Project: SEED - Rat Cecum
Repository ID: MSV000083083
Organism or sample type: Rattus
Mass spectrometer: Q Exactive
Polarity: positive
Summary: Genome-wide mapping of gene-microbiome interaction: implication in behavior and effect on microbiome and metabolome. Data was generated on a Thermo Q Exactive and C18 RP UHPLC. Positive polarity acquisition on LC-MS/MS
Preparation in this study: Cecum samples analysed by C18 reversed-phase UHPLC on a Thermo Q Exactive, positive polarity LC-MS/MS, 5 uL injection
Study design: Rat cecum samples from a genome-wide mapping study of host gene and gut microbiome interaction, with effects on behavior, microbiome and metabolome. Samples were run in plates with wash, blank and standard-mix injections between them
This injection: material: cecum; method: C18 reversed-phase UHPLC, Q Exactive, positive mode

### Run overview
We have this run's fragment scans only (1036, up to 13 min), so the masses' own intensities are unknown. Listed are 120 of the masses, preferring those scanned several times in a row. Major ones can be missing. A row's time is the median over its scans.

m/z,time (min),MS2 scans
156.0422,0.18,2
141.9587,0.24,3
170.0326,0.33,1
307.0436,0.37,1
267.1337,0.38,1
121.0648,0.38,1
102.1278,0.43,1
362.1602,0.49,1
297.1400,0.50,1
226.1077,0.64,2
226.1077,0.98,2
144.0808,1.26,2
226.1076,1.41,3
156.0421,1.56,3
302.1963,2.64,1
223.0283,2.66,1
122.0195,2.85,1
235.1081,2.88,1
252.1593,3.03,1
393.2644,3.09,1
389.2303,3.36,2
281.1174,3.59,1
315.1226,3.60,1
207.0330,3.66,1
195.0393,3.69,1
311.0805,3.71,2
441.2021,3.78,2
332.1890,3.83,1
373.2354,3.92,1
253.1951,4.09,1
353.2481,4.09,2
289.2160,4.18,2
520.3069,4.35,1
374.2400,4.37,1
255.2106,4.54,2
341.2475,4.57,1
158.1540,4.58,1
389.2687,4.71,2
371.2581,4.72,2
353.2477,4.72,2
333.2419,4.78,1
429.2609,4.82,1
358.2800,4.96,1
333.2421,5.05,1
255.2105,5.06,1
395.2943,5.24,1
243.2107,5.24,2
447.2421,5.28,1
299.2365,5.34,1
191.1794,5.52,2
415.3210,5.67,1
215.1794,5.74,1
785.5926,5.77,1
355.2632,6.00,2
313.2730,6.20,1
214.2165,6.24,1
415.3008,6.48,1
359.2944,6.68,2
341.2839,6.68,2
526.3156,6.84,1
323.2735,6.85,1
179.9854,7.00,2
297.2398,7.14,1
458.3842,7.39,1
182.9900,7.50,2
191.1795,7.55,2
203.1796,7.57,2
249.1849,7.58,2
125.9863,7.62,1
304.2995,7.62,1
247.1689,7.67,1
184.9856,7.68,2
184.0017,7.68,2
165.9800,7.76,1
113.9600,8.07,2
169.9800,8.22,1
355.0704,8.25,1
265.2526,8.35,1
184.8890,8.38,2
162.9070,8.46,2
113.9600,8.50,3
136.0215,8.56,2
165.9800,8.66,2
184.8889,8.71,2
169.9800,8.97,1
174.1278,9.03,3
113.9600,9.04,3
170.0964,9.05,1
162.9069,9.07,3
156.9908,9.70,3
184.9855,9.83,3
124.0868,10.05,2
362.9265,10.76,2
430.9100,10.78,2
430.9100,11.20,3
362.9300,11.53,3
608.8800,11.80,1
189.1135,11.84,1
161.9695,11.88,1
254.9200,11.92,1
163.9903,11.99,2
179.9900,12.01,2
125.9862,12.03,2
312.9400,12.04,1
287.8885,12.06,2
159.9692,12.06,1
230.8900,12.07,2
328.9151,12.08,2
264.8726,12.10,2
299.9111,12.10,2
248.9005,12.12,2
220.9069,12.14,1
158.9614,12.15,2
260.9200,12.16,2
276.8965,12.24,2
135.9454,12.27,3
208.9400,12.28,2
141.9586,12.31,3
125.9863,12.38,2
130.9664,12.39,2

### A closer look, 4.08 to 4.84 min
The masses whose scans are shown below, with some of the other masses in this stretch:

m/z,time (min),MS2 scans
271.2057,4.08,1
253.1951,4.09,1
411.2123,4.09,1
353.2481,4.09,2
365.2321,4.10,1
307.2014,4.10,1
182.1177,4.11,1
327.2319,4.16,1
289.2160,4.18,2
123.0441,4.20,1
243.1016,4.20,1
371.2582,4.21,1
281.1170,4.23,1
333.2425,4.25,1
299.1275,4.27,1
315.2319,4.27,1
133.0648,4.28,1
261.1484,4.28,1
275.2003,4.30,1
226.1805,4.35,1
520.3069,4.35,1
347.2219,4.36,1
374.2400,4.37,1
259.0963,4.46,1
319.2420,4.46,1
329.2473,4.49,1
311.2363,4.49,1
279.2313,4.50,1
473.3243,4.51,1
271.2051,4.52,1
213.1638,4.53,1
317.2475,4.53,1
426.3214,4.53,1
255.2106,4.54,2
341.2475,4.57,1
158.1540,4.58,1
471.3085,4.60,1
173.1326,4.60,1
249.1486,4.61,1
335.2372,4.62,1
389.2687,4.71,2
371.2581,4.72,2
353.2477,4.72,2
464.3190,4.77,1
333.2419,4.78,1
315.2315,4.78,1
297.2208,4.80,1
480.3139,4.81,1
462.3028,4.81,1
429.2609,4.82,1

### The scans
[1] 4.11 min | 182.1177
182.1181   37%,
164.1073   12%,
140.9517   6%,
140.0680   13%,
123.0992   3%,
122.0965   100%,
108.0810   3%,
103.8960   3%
Peaks explained: 164.1073 C10H14NO+, 122.0965 C8H12N+. C10H16NO2+; most likely C10H15NO2 as [M+H]+. No structure assigned.

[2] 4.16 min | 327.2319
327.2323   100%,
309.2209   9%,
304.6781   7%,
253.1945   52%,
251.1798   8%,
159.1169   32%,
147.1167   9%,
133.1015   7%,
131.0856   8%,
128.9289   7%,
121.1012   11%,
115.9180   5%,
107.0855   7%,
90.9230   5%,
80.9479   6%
Assigned product ions: 253.1945 C19H25+, 159.1169 C12H15+, 121.1012 C9H13+. Composition C22H31O2+; not identified further. Class: Steroids and steroid derivatives.

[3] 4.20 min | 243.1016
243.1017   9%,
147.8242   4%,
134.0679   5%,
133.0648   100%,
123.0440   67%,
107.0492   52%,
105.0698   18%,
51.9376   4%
Fragment formulas: 133.0648 C9H9O+, 123.0440 C7H7O2+, 107.0492 C7H7O+, 105.0698 C8H9+. Composition C15H15O3+; not identified further. Class: Isoflavonoids.

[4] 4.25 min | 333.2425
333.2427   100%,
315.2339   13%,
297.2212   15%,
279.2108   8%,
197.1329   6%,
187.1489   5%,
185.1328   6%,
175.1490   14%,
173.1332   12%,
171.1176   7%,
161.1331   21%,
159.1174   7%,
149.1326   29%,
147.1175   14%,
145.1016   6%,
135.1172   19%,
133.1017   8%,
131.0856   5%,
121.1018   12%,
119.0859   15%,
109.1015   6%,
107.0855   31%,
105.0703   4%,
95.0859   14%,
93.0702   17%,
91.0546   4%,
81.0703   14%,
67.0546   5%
C21H33O3+; most likely C21H32O3 as [M+H]+. No structure assigned. Class: Steroids and steroid derivatives.
Candidates for C21H32O3 [M+H]+, with the chance of each: CC12CCC3C(CCC4CC(O)CCC43C)C1CC=C2C(=O)CO (in silico): 0.10; Alfaxalone, CC(=O)C1CCC2C3CCC4CC(O)CCC4(C)C3C(=O)CC12C: 0.07; CC(=O)C1=CC(O)C2C3CCC4CC(O)CCC4(C)C3CCC12C: 0.06; CC(=O)C1CC2C3CCC4CC(O)CCC4(C)C3CCC2(C)C1=O: 0.04; CC(=O)C12OC1CC1C3CCC4CC(O)CCC4(C)C3CCC12C: 0.03; something else: 0.70

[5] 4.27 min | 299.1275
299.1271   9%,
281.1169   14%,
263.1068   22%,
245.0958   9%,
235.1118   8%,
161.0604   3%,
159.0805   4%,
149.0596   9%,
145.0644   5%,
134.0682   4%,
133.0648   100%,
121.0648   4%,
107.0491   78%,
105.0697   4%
Fragments: 281.1169 C18H17O3+, 263.1068 C18H15O2+, 245.0958 C18H13O+, 149.0596 C9H9O2+, 133.0648 C9H9O+, 107.0491 C7H7O+. C18H18O4, seen as [M+H]+. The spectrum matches Enterolactone, c1(O)cccc(CC2COC(=O)C2Cc2cccc(O)c2)c1 (MSI level 2).

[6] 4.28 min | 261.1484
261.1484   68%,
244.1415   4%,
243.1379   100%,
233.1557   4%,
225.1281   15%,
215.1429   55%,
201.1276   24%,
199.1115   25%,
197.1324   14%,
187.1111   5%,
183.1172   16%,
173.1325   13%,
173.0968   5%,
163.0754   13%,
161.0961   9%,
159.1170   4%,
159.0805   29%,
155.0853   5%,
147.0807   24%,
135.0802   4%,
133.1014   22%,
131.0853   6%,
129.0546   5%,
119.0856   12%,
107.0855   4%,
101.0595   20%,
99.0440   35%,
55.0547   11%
Assigned product ions: 243.1379 C16H19O2+, 215.1429 C15H19O+, 99.0440 C5H7O2+. C16H21O3+; most likely C16H20O3 as [M+H]+. No structure assigned.
Candidates, with the chance of each: CC(O)C=CC1C=CC(=O)C1=CCCCCCC(=O)O as [M+H-H2O]+: 0.07; CC=CCC1C=CC(=O)C1=CCC1CCCC(=O)O1 as [M+H]+: 0.05; something else: 0.88

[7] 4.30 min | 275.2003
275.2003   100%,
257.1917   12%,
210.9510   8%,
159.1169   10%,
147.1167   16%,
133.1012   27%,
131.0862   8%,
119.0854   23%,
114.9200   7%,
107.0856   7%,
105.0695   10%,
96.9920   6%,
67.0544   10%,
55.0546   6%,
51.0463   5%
Fragments: 133.1012 C10H13+, 119.0854 C9H11+. Composition C18H27O2+; not identified further.

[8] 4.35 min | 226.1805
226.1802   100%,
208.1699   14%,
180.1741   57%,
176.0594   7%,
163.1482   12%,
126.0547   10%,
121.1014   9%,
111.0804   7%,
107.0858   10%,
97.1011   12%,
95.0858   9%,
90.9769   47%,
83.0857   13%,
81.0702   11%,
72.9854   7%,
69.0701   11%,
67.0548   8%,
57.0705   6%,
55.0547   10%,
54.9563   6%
Composition C13H24NO2+; not identified further.

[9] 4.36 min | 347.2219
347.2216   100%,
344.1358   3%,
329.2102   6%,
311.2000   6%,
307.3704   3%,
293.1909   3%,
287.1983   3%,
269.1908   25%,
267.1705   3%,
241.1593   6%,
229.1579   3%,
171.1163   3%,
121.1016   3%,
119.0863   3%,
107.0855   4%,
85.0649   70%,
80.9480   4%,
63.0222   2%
Fragment formulas: 269.1908 C19H25O+, 85.0649 C5H9O+. C21H31O4+; most likely C21H30O4 as [M+H]+. No structure assigned.
Candidates for C21H30O4 [M+H]+, with the chance of each: CC(=O)C1CCC2C3=CC(=O)C4CC(O)CCC4(C)C3C(O)CC12C: 0.11; CC(=O)C1CCC2C3=CC(=O)C4CC(O)C(O)CC4(C)C3CCC12C: 0.06; CC(=O)C1CCC2C3C(=O)C=C4CC(O)CCC4(C)C3C(O)CC12C: 0.05; CC(=O)C1CCC2C3CC(O)C4=CC(=O)CC(O)C4(C)C3CCC12C: 0.04; something else: 0.74

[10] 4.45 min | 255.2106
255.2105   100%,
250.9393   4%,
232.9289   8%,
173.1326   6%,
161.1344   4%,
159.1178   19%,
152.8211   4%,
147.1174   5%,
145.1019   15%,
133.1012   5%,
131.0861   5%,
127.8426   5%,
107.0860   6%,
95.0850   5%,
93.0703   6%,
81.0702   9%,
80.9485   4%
Fragments: 159.1178 C12H15+, 145.1019 C11H13+. Composition C19H27+; not identified further.
Candidates for C19H30O2 [M+H-2H2O]+, with the chance of each: CC12C=CCC1C1C(O)CC3CC(O)CCC3(C)C1CC2: 0.07; CC12C=CC3C(CCC4CC(O)CCC43C)C1CCC2O: 0.05; Cetadiol, CC12CCC3C(CC=C4CC(O)CCC43C)C1CC(O)C2: 0.03; something else: 0.85

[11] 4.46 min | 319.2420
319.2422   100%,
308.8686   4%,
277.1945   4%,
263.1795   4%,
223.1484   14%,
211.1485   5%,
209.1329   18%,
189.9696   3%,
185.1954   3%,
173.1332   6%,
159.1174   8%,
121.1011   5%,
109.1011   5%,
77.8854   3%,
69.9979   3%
Fragments: 223.1484 C17H19+, 209.1329 C16H17+, 173.1332 C13H17+, 159.1174 C12H15+. Composition C24H31+; not identified further.

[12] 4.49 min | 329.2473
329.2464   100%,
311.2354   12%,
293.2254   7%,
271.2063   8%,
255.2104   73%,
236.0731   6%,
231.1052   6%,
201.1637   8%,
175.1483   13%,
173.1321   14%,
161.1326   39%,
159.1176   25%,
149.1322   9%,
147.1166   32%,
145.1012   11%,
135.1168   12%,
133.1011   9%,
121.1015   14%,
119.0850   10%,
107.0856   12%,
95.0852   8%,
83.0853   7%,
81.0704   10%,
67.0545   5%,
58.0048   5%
Peaks explained: 255.2104 C19H27+, 173.1321 C13H17+, 161.1326 C12H17+, 159.1176 C12H15+, 147.1166 C11H15+, 121.1015 C9H13+. Composition C22H33O2+; not identified further. Class: Steroids and steroid derivatives.

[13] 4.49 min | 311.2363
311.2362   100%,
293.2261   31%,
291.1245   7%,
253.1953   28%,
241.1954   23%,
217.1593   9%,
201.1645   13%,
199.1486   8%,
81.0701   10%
Fragments: 293.2261 C22H29+, 253.1953 C19H25+. Composition C22H31O+; not identified further.

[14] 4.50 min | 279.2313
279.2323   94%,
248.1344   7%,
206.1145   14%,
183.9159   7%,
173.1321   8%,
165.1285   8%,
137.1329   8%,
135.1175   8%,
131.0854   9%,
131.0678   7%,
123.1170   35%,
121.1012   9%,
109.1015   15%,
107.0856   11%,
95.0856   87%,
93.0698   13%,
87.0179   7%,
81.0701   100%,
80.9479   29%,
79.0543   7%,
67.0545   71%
Fragment formulas: 95.0856 C7H11+, 81.0701 C6H9+. Composition C18H31O2+; not identified further.

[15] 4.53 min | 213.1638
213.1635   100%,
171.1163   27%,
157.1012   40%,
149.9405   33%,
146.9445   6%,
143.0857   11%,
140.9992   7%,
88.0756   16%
Assigned ions: 171.1163 C13H15+, 157.1012 C12H13+. Composition C16H21+; not identified further.
Candidates for C16H22O [M+H-H2O]+, with the chance of each: 1,1,4a-trimethyl-3,4,9,9a-tetrahydro-2H-fluoren-9-ol, CC1(C)CCCC2(C)c3ccccc3C(O)C12: 0.08; 1,4a-dimethyl-2,3,4,9,10,10a-hexahydrophenanthren-1-ol, CC1(O)CCCC2(C)c3ccccc3CCC12: 0.06; 2,4a-dimethyl-1,3,4,9,10,10a-hexahydrophenanthren-2-ol, CC1(O)CCC2(C)c3ccccc3CCC2C1: 0.05; something else: 0.81

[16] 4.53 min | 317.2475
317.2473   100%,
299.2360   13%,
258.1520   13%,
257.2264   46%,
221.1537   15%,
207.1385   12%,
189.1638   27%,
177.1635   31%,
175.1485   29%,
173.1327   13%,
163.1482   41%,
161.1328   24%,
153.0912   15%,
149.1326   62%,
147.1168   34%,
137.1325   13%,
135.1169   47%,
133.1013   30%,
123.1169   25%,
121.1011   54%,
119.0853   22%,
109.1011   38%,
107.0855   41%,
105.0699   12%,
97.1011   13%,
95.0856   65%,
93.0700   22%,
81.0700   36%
Fragment formulas: 149.1326 C11H17+, 121.1011 C9H13+, 95.0856 C7H11+. Composition C21H33O2+; not identified further.

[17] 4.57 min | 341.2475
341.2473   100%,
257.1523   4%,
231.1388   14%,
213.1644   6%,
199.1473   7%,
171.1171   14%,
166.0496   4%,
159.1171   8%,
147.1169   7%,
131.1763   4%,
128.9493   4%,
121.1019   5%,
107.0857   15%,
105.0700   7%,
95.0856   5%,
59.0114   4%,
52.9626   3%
Assigned ions: 231.1388 C15H19O2+, 171.1171 C13H15+, 107.0857 C8H11+. Composition C23H33O2+; not identified further. Class: Steroids and steroid derivatives.
Candidates for C23H36O4 [M+H-2H2O]+, with the chance of each: Nor-3k, 7a-COOH, CC(CC(=O)O)C1CCC2C3C(O)CC4CC(=O)CCC4(C)C3CCC12C: 0.13; CC12CCC(O)CC1CCC1C2CC(=O)C2(C)C(CCCC(=O)O)CCC12: 0.09; CC12CCCCC1CC(O)C1C2CC(=O)C2(C)C(CCCC(=O)O)CCC12: 0.07; something else: 0.71

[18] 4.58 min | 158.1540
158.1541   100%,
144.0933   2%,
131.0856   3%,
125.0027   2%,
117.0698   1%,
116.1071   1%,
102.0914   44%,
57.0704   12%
Assigned ions: 102.0914 C5H12NO+, 57.0704 C4H9+. C9H20NO+; most likely C9H19NO as [M+H]+. No structure assigned.

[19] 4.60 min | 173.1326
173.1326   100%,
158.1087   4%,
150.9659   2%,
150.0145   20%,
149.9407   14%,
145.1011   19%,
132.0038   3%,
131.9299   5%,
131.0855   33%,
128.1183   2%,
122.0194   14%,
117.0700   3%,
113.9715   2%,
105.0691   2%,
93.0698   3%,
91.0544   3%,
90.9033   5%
Composition C13H17+; not identified further.
Candidates for C13H18O [M+H-H2O]+, with the chance of each: 1,4,4-trimethyl-2,3-dihydronaphthalen-1-ol, CC1(C)CCC(C)(O)c2ccccc21: 0.08; 2-(5,6,7,8-tetrahydronaphthalen-2-yl)propan-2-ol, CC(C)(O)c1ccc2c(c1)CCCC2: 0.04; 2-(5,6,7,8-tetrahydronaphthalen-1-yl)propan-2-ol, CC(C)(O)c1cccc2c1CCCC2: 0.03; something else: 0.85

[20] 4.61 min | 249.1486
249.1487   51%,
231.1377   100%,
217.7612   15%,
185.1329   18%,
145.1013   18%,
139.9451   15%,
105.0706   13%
Peaks explained: 231.1377 C15H19O2+, 185.1329 C14H17+, 145.1013 C11H13+. C15H21O3+; most likely C15H20O3 as [M+H]+. No structure assigned.
Candidates for C15H20O3 [M+H]+, with the chance of each: C=C1C(=O)OC2C3=C(C)CCCC3(C)CCC12O: 0.16; telekin, C=C1C(=O)OC2CC3(C)CCCC(=C)C3(O)CC12: 0.09; Atractylenolide III, C=C1CCCC2(C)CC3(O)OC(=O)C(C)=C3CC12: 0.05; something else: 0.70

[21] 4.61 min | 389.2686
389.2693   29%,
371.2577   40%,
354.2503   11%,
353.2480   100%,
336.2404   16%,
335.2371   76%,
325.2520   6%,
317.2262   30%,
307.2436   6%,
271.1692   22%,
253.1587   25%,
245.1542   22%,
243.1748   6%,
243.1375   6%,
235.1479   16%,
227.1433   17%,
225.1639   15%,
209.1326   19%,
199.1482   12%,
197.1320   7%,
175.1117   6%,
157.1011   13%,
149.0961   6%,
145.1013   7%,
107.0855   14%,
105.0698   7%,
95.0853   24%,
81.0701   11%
Peaks explained: 353.2480 C24H33O2+, 335.2371 C24H31O+. Composition C24H37O4+; not identified further. Class: Steroids and steroid derivatives.

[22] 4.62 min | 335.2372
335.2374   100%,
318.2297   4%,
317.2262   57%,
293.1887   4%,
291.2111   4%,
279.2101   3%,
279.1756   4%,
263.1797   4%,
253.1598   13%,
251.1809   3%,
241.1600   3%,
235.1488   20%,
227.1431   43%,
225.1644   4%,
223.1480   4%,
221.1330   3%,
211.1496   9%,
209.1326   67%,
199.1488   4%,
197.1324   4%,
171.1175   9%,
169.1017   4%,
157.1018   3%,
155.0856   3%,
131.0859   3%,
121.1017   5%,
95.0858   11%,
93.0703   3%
Assigned ions: 317.2262 C24H29+, 235.1488 C18H19+, 227.1431 C16H19O+, 209.1326 C16H17+, 171.1175 C13H15+, 95.0858 C7H11+. Tentative composition C24H31O+. May be an in-source fragment.

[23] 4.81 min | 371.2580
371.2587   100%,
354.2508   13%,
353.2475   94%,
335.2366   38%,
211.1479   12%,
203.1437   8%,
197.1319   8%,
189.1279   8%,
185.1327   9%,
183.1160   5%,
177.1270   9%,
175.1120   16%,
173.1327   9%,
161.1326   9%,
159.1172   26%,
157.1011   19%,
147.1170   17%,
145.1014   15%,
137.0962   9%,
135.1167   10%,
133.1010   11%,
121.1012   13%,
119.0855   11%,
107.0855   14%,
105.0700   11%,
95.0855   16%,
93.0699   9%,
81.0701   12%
Fragment formulas: 353.2475 C24H33O2+, 335.2366 C24H31O+, 159.1172 C12H15+, 157.1011 C12H13+. Composition C24H35O3+; not identified further. Class: Steroids and steroid derivatives.

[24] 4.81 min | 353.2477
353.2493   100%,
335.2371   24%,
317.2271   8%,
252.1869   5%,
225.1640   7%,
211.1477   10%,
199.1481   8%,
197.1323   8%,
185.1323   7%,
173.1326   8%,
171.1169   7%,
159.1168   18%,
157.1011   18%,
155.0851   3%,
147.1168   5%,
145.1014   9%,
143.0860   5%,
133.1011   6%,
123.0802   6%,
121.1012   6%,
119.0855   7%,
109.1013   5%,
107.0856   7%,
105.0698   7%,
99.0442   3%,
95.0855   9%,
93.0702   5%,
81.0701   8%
Fragments: 335.2371 C24H31O+, 211.1477 C16H19+, 159.1168 C12H15+, 157.1011 C12H13+. Composition C24H33O2+; not identified further. Class: Steroids and steroid derivatives. May be an in-source fragment.

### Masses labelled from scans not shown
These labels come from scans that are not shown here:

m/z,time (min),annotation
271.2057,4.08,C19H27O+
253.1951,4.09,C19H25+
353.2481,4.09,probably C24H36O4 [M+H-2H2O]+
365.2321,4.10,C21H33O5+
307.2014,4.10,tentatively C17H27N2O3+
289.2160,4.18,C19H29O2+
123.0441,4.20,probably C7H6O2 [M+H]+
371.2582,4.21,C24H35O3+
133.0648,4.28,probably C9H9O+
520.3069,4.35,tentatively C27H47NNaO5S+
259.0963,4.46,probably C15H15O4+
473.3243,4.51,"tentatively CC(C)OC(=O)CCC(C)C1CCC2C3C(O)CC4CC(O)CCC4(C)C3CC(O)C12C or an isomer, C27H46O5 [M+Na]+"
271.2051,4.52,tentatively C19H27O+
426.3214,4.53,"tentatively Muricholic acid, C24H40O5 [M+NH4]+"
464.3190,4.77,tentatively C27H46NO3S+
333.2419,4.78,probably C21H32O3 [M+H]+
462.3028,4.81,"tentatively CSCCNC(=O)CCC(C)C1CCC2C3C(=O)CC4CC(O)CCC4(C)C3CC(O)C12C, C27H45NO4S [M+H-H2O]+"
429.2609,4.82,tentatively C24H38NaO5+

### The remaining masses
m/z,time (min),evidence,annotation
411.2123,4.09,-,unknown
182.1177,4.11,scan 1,probably C10H15NO2 [M+H]+
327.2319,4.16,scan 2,C22H31O2+
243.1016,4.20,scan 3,C15H15O3+
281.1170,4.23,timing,probably [M+H-H2O]+ of the molecule that gives 299.1275 (putatively Enterolactone)
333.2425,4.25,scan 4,probably C21H32O3 [M+H]+
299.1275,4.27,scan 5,"putatively Enterolactone, C18H18O4 [M+H]+"
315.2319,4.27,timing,probably [M+H-H2O]+ of the molecule that gives 333.2425 (C21H32O3)
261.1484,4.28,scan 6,probably C16H20O3 [M+H]+
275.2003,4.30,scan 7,C18H27O2+
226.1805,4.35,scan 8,C13H24NO2+
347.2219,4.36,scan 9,probably C21H30O4 [M+H]+
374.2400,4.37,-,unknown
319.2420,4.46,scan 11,C24H31+
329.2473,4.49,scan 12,C22H33O2+
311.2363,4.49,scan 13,C22H31O+
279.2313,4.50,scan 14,C18H31O2+
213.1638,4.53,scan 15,C16H21+
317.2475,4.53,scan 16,C21H33O2+
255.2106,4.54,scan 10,C19H27+
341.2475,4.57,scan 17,C23H33O2+
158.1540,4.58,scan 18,probably C9H19NO [M+H]+
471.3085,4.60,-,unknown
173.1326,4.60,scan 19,C13H17+
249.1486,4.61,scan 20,probably C15H20O3 [M+H]+
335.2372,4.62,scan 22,tentatively C24H31O+
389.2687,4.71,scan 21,C24H37O4+
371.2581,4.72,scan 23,C24H35O3+
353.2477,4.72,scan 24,C24H33O2+
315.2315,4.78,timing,probably [M+H-H2O]+ of the molecule that gives 333.2419 (C21H32O3)
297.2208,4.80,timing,probably [M+H-2H2O]+ of the molecule that gives 333.2419 (C21H32O3)
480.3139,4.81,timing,probably [M+H]+ of the molecule that gives 462.3028 (C27H45NO4S)

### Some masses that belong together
- At 4.25 min, 2 masses probably come from one molecule, C21H32O3: 333.2425 [M+H]+ and 315.2319 [M+H-H2O]+.
- At 4.27 min, 2 masses probably come from one molecule, putatively Enterolactone (C18H18O4): 299.1275 [M+H]+ and 281.1170 [M+H-H2O]+.
- At 4.78 min, 3 masses probably come from one molecule, C21H32O3: 333.2419 [M+H]+, 315.2315 [M+H-H2O]+ and 297.2208 [M+H-2H2O]+.
- At 4.81 min, 2 masses probably come from one molecule, tentatively CSCCNC(=O)CCC(C)C1CCC2C3C(=O)CC4CC(O)CCC4(C)C3CC(O)C12C (C27H45NO4S): 462.3028 [M+H-H2O]+ and 480.3139 [M+H]+.